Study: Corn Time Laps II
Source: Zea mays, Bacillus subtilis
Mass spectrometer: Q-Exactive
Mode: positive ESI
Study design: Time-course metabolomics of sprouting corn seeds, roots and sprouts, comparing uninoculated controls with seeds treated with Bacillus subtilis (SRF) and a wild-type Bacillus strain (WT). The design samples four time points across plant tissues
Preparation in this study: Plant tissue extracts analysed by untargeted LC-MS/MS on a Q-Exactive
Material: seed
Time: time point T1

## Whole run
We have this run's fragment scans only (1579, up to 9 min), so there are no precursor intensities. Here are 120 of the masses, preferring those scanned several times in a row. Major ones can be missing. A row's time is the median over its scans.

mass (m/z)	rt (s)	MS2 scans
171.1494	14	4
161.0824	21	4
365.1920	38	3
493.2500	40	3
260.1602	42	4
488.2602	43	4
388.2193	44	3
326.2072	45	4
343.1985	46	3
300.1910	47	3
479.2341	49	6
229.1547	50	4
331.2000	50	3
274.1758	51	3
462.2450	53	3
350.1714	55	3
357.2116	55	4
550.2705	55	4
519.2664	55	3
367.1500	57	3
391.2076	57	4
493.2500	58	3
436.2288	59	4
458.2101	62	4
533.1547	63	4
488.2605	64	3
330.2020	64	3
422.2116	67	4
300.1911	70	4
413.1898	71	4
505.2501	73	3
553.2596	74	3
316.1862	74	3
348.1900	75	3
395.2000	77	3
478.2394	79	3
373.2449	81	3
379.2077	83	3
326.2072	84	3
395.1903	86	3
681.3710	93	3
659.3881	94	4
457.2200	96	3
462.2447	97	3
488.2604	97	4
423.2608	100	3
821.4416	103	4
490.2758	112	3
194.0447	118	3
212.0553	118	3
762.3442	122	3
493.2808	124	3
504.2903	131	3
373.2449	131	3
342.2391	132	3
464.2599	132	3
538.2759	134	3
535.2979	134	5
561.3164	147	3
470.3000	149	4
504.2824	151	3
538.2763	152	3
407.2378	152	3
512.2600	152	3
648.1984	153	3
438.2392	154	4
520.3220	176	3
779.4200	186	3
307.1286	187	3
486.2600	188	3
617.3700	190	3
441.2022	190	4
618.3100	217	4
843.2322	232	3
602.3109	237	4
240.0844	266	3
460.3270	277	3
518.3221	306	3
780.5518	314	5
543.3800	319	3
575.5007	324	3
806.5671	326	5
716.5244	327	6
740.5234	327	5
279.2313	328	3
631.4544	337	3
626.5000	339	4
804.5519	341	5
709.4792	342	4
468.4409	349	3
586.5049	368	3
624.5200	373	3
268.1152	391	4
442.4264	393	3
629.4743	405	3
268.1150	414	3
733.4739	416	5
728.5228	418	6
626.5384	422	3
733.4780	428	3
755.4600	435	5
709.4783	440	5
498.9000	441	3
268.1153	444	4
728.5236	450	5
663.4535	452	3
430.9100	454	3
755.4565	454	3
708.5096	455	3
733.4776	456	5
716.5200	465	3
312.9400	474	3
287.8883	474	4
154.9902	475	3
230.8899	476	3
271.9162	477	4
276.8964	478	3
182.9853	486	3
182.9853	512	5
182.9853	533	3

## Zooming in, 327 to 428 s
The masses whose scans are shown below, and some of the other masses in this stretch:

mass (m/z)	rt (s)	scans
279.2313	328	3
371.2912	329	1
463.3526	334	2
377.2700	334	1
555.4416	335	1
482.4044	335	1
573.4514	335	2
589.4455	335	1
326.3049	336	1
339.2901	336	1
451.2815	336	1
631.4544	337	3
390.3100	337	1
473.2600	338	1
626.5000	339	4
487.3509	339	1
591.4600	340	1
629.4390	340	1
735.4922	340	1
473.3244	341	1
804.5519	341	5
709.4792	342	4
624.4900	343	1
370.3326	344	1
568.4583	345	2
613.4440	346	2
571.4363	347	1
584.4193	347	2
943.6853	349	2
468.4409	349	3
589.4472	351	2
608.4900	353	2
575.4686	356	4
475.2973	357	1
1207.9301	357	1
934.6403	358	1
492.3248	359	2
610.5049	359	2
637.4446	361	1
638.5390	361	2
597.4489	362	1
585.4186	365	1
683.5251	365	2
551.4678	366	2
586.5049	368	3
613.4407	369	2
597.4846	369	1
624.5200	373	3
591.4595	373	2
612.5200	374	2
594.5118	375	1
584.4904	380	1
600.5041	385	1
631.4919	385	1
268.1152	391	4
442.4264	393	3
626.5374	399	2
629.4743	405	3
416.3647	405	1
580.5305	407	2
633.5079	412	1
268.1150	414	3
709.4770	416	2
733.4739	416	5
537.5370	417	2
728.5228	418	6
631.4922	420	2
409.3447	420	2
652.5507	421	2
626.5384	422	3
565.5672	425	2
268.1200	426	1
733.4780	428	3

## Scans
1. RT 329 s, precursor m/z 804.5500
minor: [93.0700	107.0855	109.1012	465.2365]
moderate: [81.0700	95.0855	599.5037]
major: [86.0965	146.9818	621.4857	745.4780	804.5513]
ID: Tentatively the lipid PC 36:4 (C44H80NO8P, [M+Na]+).
Fragment ions:
- 81.0700 C6H9+
- 86.0965 C5H12N+
- 95.0855 C7H11+
- 109.1012 C8H13+
- 146.9818 C2H5NaO4P+
- 745.4780 C41H71NaO8P+
- 804.5513 precursor

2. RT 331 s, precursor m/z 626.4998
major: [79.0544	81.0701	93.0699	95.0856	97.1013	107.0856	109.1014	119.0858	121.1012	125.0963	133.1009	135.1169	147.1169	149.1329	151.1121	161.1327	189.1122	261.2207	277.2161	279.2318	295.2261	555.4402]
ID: Best ion formula, uncertain: C36H68NO7+.
Fragment ions:
- 79.0544 C6H7+
- 81.0701 C6H9+
- 93.0699 C7H9+
- 95.0856 C7H11+
- 97.1013 C7H13+
- 107.0856 C8H11+
- 109.1014 C8H13+
- 119.0858 C9H11+
- 121.1012 C9H13+
- 125.0963 C8H13O+
- 133.1009 C10H13+
- 135.1169 C10H15+
- 147.1169 C11H15+
- 149.1329 C11H17+
- 151.1121 C10H15O+
- 161.1327 C12H17+
- 189.1122 C9H17O4+
- 261.2207 C18H29O+
- 277.2161 C18H29O2+
- 279.2318 C18H31O2+
- 295.2261 C18H31O3+
- 555.4402 C36H59O4+

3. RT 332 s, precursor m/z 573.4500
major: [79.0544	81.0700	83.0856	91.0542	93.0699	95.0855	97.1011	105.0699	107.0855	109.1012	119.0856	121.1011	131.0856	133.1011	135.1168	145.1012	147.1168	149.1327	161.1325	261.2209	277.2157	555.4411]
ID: The ion is C36H61O5+. A better scan would help confirm this.
Fragment ions:
- 79.0544 C6H7+
- 81.0700 C6H9+
- 83.0856 C6H11+
- 91.0542 C7H7+
- 93.0699 C7H9+
- 95.0855 C7H11+
- 97.1011 C7H13+
- 105.0699 C8H9+
- 107.0855 C8H11+
- 109.1012 C8H13+
- 119.0856 C9H11+
- 121.1011 C9H13+
- 131.0856 C10H11+
- 133.1011 C10H13+
- 135.1168 C10H15+
- 145.1012 C11H13+
- 147.1168 C11H15+
- 149.1327 C11H17+
- 161.1325 C12H17+
- 261.2209 C18H29O+
- 277.2157 C18H29O2+
- 555.4411 C36H59O4+

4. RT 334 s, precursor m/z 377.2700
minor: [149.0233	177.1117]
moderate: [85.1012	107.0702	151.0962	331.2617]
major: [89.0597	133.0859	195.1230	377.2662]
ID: Small ions: 133.0859 C6H13O3+, 107.0702 C4H11O3+, 89.0597 C4H9O2+, 85.1012 C6H13+. Commonly read as 133.0859 (polyethylene glycol unit), 89.0597 (polyethylene glycol unit), though other structures fit.

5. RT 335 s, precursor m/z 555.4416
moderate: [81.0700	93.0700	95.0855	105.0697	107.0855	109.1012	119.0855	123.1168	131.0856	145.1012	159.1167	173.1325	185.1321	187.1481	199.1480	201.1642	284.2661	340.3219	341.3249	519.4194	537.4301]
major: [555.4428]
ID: The ion is C36H59O4+.
Fragment ions:
- 81.0700 C6H9+
- 93.0700 C7H9+
- 95.0855 C7H11+
- 105.0697 C8H9+
- 107.0855 C8H11+
- 109.1012 C8H13+
- 119.0855 C9H11+
- 123.1168 C9H15+
- 131.0856 C10H11+
- 145.1012 C11H13+
- 159.1167 C12H15+
- 173.1325 C13H17+
- 185.1321 C14H17+
- 187.1481 C14H19+
- 199.1480 C15H19+
- 201.1642 C15H21+
- 519.4194 C36H55O2+
- 537.4301 C36H57O3+
- 555.4428 precursor

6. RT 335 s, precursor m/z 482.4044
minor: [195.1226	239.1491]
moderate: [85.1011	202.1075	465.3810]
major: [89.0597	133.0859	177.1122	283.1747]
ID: C25H56NO7+; most likely C25H52O7 as [M+NH4]+. No structure assigned. Class: Organooxygen compounds.
Fragment ions:
- 85.1011 C6H13+
- 202.1075 C9H16NO4+
- 239.1491 C10H23O6+
- 283.1747 C12H27O7+
- 465.3810 C25H53O7+
Possible structures for C25H52O7 [M+NH4]+ (probability):
- CCCCCCCCCCCCCOCCOCCOCCOCCOCCOCCO 27%
- CCCCCCCCCCCC(C)OCCOCCOCCOCCOCCOCCO (in silico) 8%
- not listed 65%

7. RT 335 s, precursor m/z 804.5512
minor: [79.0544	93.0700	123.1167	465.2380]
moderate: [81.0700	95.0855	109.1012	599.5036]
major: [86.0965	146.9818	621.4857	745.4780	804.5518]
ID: Tentatively the lipid PC 36:4 (C44H80NO8P, [M+Na]+).
Fragment ions:
- 81.0700 C6H9+
- 86.0965 C5H12N+
- 95.0855 C7H11+
- 109.1012 C8H13+
- 146.9818 C2H5NaO4P+
- 745.4780 C41H71NaO8P+
- 804.5518 precursor

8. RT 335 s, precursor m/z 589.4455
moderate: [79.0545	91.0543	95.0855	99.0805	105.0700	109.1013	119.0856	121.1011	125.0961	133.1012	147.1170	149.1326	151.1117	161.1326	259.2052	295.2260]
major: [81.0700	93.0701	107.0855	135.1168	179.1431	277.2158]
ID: The ion is C36H61O6+.
Fragment ions:
- 79.0545 C6H7+
- 81.0700 C6H9+
- 91.0543 C7H7+
- 93.0701 C7H9+
- 95.0855 C7H11+
- 99.0805 C6H11O+
- 105.0700 C8H9+
- 107.0855 C8H11+
- 109.1013 C8H13+
- 119.0856 C9H11+
- 121.1011 C9H13+
- 125.0961 C8H13O+
- 133.1012 C10H13+
- 135.1168 C10H15+
- 147.1170 C11H15+
- 149.1326 C11H17+
- 151.1117 C10H15O+
- 161.1326 C12H17+
- 179.1431 C12H19O+
- 259.2052 C18H27O+
- 277.2158 C18H29O2+
- 295.2260 C18H31O3+

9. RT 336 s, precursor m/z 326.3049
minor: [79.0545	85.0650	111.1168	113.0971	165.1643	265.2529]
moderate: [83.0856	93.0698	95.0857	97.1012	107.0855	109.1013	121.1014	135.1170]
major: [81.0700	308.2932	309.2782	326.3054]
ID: Tentatively the lipid NAE 18:1 (C20H39NO2, [M+H]+).
Fragment ions:
- 79.0545 C6H7+
- 81.0700 C6H9+
- 83.0856 C6H11+
- 85.0650 C5H9O+
- 93.0698 C7H9+
- 95.0857 C7H11+
- 97.1012 C7H13+
- 107.0855 C8H11+
- 109.1013 C8H13+
- 111.1168 C8H15+
- 113.0971 C7H13O+
- 121.1014 C9H13+
- 135.1170 C10H15+
- 165.1643 C12H21+
- 265.2529 C18H33O+
- 308.2932 C20H38NO+
- 309.2782 C20H37O2+
- 326.3054 precursor

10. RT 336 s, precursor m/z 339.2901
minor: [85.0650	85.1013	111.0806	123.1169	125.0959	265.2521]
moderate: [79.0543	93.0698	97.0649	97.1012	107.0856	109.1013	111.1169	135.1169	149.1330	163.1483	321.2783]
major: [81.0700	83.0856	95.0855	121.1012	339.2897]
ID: The ion is C21H39O3+. Class: Glycerolipids. May be an in-source fragment.
Fragment ions:
- 79.0543 C6H7+
- 81.0700 C6H9+
- 83.0856 C6H11+
- 85.0650 C5H9O+
- 85.1013 C6H13+
- 93.0698 C7H9+
- 95.0855 C7H11+
- 97.0649 C6H9O+
- 97.1012 C7H13+
- 107.0856 C8H11+
- 109.1013 C8H13+
- 111.0806 C7H11O+
- 111.1169 C8H15+
- 121.1012 C9H13+
- 123.1169 C9H15+
- 125.0959 C8H13O+
- 135.1169 C10H15+
- 149.1330 C11H17+
- 163.1483 C12H19+
- 265.2521 C18H33O+
- 321.2783 C21H37O2+
- 339.2897 precursor

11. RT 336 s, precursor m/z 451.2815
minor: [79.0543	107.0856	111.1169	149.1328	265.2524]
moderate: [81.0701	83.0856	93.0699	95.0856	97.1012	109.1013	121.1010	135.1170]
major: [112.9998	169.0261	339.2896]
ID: Tentatively CCCCCCCCC=CCCCCCCCC(=O)OCC(O)COP(=O)(O)OC or a related isomer (C22H43O7P, [M+H]+).
Fragment ions:
- 81.0701 C6H9+
- 83.0856 C6H11+
- 93.0699 C7H9+
- 95.0856 C7H11+
- 97.1012 C7H13+
- 107.0856 C8H11+
- 109.1013 C8H13+
- 112.9998 CH6O4P+
- 121.1010 C9H13+
- 135.1170 C10H15+
- 149.1328 C11H17+
- 169.0261 C4H10O5P+
- 265.2524 C18H33O+
- 339.2896 C21H39O3+

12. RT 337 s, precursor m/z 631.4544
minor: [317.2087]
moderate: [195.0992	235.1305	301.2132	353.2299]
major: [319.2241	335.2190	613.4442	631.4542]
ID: C36H64NaO7+; most likely C36H64O7 as [M+Na]+. No structure assigned. Class: Fatty Acyls.
Fragment ions:
- 195.0992 C9H16NaO3+
- 235.1305 C12H20NaO3+
- 301.2132 C18H30NaO2+
- 317.2087 C18H30NaO3+
- 319.2241 C18H32NaO3+
- 335.2190 C18H32NaO4+
- 353.2299 C18H34NaO5+
- 613.4442 C36H62NaO6+
- 631.4542 precursor

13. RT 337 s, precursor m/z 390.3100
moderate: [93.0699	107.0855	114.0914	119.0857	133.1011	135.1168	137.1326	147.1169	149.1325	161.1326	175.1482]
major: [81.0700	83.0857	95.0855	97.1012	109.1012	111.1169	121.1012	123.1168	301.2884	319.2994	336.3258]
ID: Small ions: 161.1326 C12H17+, 149.1325 C11H17+, 147.1169 C11H15+, 137.1326 C10H17+, 135.1168 C10H15+, 133.1011 C10H13+, 123.1168 C9H15+, 121.1012 C9H13+, 119.0857 C9H11+, 114.0914 C6H12NO+, 111.1169 C8H15+, 109.1012 C8H13+, 107.0855 C8H11+, 97.1012 C7H13+, 95.0855 C7H11+, 93.0699 C7H9+, 83.0857 C6H11+, 81.0700 C6H9+.

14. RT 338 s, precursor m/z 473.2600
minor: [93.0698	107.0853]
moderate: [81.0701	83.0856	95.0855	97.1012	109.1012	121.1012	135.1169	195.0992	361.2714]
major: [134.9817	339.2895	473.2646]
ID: Small ions: 135.1169 C10H15+, 121.1012 C9H13+, 109.1012 C8H13+, 97.1012 C7H13+, 95.0855 C7H11+, 83.0856 C6H11+, 81.0701 C6H9+.

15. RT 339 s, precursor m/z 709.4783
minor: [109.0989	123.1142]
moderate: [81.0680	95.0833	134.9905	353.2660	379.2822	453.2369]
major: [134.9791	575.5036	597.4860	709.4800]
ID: C38H71NaO8P+; most likely C38H71O8P as [M+Na]+. No structure assigned.

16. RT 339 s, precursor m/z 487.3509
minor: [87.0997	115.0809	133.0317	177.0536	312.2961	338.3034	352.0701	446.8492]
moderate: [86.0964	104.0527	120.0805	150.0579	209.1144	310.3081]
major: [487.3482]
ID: Small ions: 120.0805 C8H10N+, 86.0964 C5H12N+. Commonly read as 120.0805 (phenylalanine immonium), 86.0964 (leucine or isoleucine immonium), though other structures fit.

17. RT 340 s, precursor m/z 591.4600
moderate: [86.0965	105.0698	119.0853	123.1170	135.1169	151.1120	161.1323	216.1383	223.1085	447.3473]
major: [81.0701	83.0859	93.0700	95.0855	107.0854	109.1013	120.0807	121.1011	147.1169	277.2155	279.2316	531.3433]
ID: Small ions: 161.1323 C12H17+, 151.1120 C10H15O+, 147.1169 C11H15+, 135.1169 C10H15+, 123.1170 C9H15+, 121.1011 C9H13+, 120.0807 C8H10N+, 119.0853 C9H11+, 109.1013 C8H13+, 107.0854 C8H11+, 105.0698 C8H9+, 95.0855 C7H11+, 93.0700 C7H9+, 86.0965 C5H12N+, 83.0859 C6H11+, 81.0701 C6H9+. Commonly read as 120.0807 (phenylalanine immonium), 86.0965 (leucine or isoleucine immonium), though other structures fit.

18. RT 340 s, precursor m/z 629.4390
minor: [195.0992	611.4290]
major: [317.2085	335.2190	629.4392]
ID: C36H62NaO7+; most likely C36H62O7 as [M+Na]+. No structure assigned.
Fragment ions:
- 195.0992 C9H16NaO3+
- 317.2085 C18H30NaO3+
- 335.2190 C18H32NaO4+
- 611.4290 C36H60NaO6+
- 629.4392 precursor

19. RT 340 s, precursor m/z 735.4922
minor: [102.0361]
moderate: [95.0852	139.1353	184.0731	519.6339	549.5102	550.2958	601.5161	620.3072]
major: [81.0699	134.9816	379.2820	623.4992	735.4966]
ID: Best ion formula, uncertain: C40H73NaO8P+. Another ion of the same compound would help confirm this.
Fragment ions:
- 81.0699 C6H9+
- 95.0852 C7H11+
- 134.9816 CH5NaO4P+
- 379.2820 C21H40NaO4+
- 735.4966 precursor

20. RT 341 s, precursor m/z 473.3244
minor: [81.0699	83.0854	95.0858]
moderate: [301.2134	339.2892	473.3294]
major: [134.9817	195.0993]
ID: Best ion formula, uncertain: C27H46NaO5+.
Fragment ions:
- 95.0858 C7H11+
- 195.0993 C9H16NaO3+
- 301.2134 C18H30NaO2+
- 339.2892 C21H39O3+
- 473.3294 precursor

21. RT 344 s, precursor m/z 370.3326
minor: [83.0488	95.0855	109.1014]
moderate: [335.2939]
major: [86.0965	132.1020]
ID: The ion is C22H44NO3+. Class: Carboxylic acids and derivatives.
Fragment ions:
- 86.0965 C5H12N+
- 109.1014 C8H13+
- 132.1020 C6H14NO2+
- 335.2939 C22H39O2+

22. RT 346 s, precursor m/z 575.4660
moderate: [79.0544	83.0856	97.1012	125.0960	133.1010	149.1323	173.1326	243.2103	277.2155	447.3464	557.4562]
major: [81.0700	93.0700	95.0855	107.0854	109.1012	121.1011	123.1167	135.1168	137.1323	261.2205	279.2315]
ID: Best ion formula, uncertain: C36H63O5+.
Fragment ions:
- 79.0544 C6H7+
- 81.0700 C6H9+
- 83.0856 C6H11+
- 93.0700 C7H9+
- 95.0855 C7H11+
- 97.1012 C7H13+
- 107.0854 C8H11+
- 109.1012 C8H13+
- 121.1011 C9H13+
- 123.1167 C9H15+
- 125.0960 C8H13O+
- 133.1010 C10H13+
- 135.1168 C10H15+
- 137.1323 C10H17+
- 149.1323 C11H17+
- 173.1326 C13H17+
- 243.2103 C18H27+
- 261.2205 C18H29O+
- 277.2155 C18H29O2+
- 279.2315 C18H31O2+
- 447.3464 C28H47O4+
- 557.4562 C36H61O4+

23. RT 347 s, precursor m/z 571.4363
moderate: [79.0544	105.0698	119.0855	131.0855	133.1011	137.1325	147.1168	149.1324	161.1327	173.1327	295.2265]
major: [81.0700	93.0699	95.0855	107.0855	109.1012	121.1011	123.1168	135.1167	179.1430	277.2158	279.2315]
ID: Best ion formula, uncertain: C36H59O5+.
Fragment ions:
- 79.0544 C6H7+
- 81.0700 C6H9+
- 93.0699 C7H9+
- 95.0855 C7H11+
- 105.0698 C8H9+
- 107.0855 C8H11+
- 109.1012 C8H13+
- 119.0855 C9H11+
- 121.1011 C9H13+
- 123.1168 C9H15+
- 131.0855 C10H11+
- 133.1011 C10H13+
- 135.1167 C10H15+
- 137.1325 C10H17+
- 147.1168 C11H15+
- 149.1324 C11H17+
- 161.1327 C12H17+
- 173.1327 C13H17+
- 179.1430 C12H19O+
- 277.2158 C18H29O2+
- 279.2315 C18H31O2+
- 295.2265 C18H31O3+

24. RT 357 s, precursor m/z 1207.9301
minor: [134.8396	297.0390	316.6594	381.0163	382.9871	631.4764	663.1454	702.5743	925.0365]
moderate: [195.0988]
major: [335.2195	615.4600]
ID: Best ion formula, uncertain: C72H128NaO12+. Another ion of the same compound would help confirm this. Much of the strong signal is not assigned to this ion.

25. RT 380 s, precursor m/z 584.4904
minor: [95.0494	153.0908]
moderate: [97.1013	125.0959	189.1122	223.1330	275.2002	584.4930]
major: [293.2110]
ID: Formula candidates: C34H66NO6+, score 0.51. Assuming C34H66NO6+: assigned ions: 293.2110 C18H29O3+, 275.2002 C18H27O2+, 223.1330 C13H19O3+, 189.1122 C9H17O4+, 153.0908 C9H13O2+, 125.0959 C8H13O+, 97.1013 C7H13+, 95.0494 C6H7O+.

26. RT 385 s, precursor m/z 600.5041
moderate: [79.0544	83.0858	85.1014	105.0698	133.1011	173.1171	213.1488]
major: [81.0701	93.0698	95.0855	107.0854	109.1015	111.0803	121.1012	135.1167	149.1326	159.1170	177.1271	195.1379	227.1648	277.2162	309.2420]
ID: Small ions: 159.1170 C12H15+, 149.1326 C11H17+, 135.1167 C10H15+, 133.1011 C10H13+, 121.1012 C9H13+, 109.1015 C8H13+, 107.0854 C8H11+, 105.0698 C8H9+, 95.0855 C7H11+, 93.0698 C7H9+, 85.1014 C6H13+, 83.0858 C6H11+, 81.0701 C6H9+, 79.0544 C6H7+.

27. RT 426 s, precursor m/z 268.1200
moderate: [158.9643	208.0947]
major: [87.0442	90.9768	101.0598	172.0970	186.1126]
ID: Small ions: 172.0970 C8H14NO3+, 101.0598 C5H9O2+, 87.0442 C4H7O2+.

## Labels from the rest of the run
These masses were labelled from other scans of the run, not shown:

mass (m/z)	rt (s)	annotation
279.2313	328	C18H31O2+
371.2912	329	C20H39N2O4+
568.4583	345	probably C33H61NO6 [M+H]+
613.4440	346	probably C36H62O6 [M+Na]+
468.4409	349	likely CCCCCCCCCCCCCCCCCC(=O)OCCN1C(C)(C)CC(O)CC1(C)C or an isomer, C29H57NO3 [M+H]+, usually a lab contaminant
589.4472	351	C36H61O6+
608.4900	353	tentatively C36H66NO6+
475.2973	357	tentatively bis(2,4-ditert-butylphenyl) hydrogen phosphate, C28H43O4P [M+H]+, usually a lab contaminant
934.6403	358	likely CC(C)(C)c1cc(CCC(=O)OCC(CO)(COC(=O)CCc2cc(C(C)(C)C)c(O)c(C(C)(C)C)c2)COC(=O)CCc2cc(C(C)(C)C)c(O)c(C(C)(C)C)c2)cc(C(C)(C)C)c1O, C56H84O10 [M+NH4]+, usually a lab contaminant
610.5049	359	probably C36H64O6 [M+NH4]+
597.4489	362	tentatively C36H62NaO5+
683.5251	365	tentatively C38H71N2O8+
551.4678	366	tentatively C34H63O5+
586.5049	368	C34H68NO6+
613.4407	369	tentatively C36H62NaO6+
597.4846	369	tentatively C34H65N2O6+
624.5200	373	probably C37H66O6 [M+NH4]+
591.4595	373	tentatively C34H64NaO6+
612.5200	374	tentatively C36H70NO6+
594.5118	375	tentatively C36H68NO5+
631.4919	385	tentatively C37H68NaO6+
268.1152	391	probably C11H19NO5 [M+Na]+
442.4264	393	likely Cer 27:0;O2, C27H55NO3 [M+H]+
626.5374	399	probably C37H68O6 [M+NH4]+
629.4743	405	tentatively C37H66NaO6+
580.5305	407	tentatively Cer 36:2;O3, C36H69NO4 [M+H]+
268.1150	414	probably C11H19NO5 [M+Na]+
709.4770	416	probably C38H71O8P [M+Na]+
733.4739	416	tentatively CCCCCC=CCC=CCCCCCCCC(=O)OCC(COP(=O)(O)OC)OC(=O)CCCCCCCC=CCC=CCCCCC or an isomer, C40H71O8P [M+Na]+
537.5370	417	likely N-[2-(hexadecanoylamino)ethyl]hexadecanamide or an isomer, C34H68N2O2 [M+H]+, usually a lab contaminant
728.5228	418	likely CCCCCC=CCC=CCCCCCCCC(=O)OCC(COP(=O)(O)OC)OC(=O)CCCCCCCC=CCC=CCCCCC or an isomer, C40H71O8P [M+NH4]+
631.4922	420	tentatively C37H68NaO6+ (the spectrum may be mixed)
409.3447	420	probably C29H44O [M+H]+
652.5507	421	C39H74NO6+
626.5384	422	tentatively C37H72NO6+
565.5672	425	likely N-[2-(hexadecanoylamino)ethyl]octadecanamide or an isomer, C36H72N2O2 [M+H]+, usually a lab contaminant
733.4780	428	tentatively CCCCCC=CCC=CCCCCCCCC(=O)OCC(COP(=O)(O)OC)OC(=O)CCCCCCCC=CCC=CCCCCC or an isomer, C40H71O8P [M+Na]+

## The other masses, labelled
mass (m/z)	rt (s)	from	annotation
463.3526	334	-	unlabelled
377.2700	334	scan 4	unlabelled
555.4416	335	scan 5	C36H59O4+
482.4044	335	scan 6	probably C25H52O7 [M+NH4]+
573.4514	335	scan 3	probably C36H61O5+
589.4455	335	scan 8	C36H61O6+
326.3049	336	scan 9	tentatively NAE 18:1, C20H39NO2 [M+H]+
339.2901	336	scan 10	C21H39O3+
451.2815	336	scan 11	tentatively CCCCCCCCC=CCCCCCCCC(=O)OCC(O)COP(=O)(O)OC or an isomer, C22H43O7P [M+H]+
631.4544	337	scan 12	probably C36H64O7 [M+Na]+
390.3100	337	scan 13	unlabelled
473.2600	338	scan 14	unlabelled
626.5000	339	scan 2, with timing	probably [M+NH4]+ of the molecule that gives 631.4544 (C36H64O7)
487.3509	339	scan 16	unlabelled
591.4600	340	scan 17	unlabelled
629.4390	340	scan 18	probably C36H62O7 [M+Na]+
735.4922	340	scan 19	tentatively C40H73NaO8P+
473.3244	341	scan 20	tentatively C27H46NaO5+
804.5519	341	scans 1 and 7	tentatively PC 36:4, C44H80NO8P [M+Na]+
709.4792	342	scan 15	probably C38H71O8P [M+Na]+
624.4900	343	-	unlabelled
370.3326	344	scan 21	C22H44NO3+
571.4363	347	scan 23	tentatively C36H59O5+
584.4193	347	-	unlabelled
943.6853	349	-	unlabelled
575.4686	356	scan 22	tentatively C36H63O5+
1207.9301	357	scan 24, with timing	probably [2M+Na]+ of the molecule that gives 610.5049 (C36H64O6)
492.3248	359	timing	probably [M+NH4]+ of the molecule that gives 475.2973 (C28H43O4P), usually a lab contaminant
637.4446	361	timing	probably [M+2Na-H]+ of the molecule that gives 610.5049 (C36H64O6)
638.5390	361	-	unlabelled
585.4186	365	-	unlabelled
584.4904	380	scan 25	unlabelled
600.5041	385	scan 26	unlabelled
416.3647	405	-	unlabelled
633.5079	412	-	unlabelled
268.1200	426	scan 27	unlabelled

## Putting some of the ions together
- At 337 s, 2 masses probably come from one molecule, C36H64O7: 631.4544 [M+Na]+ and 626.5000 [M+NH4]+.
- At 357 s, 2 masses probably come from one molecule, tentatively bis(2,4-ditert-butylphenyl) hydrogen phosphate (C28H43O4P), usually a lab contaminant: 475.2973 [M+H]+ and 492.3248 [M+NH4]+.
- At 359 s, 3 masses probably come from one molecule, C36H64O6: 610.5049 [M+NH4]+, 637.4446 [M+2Na-H]+ and 1207.9301 [2M+Na]+.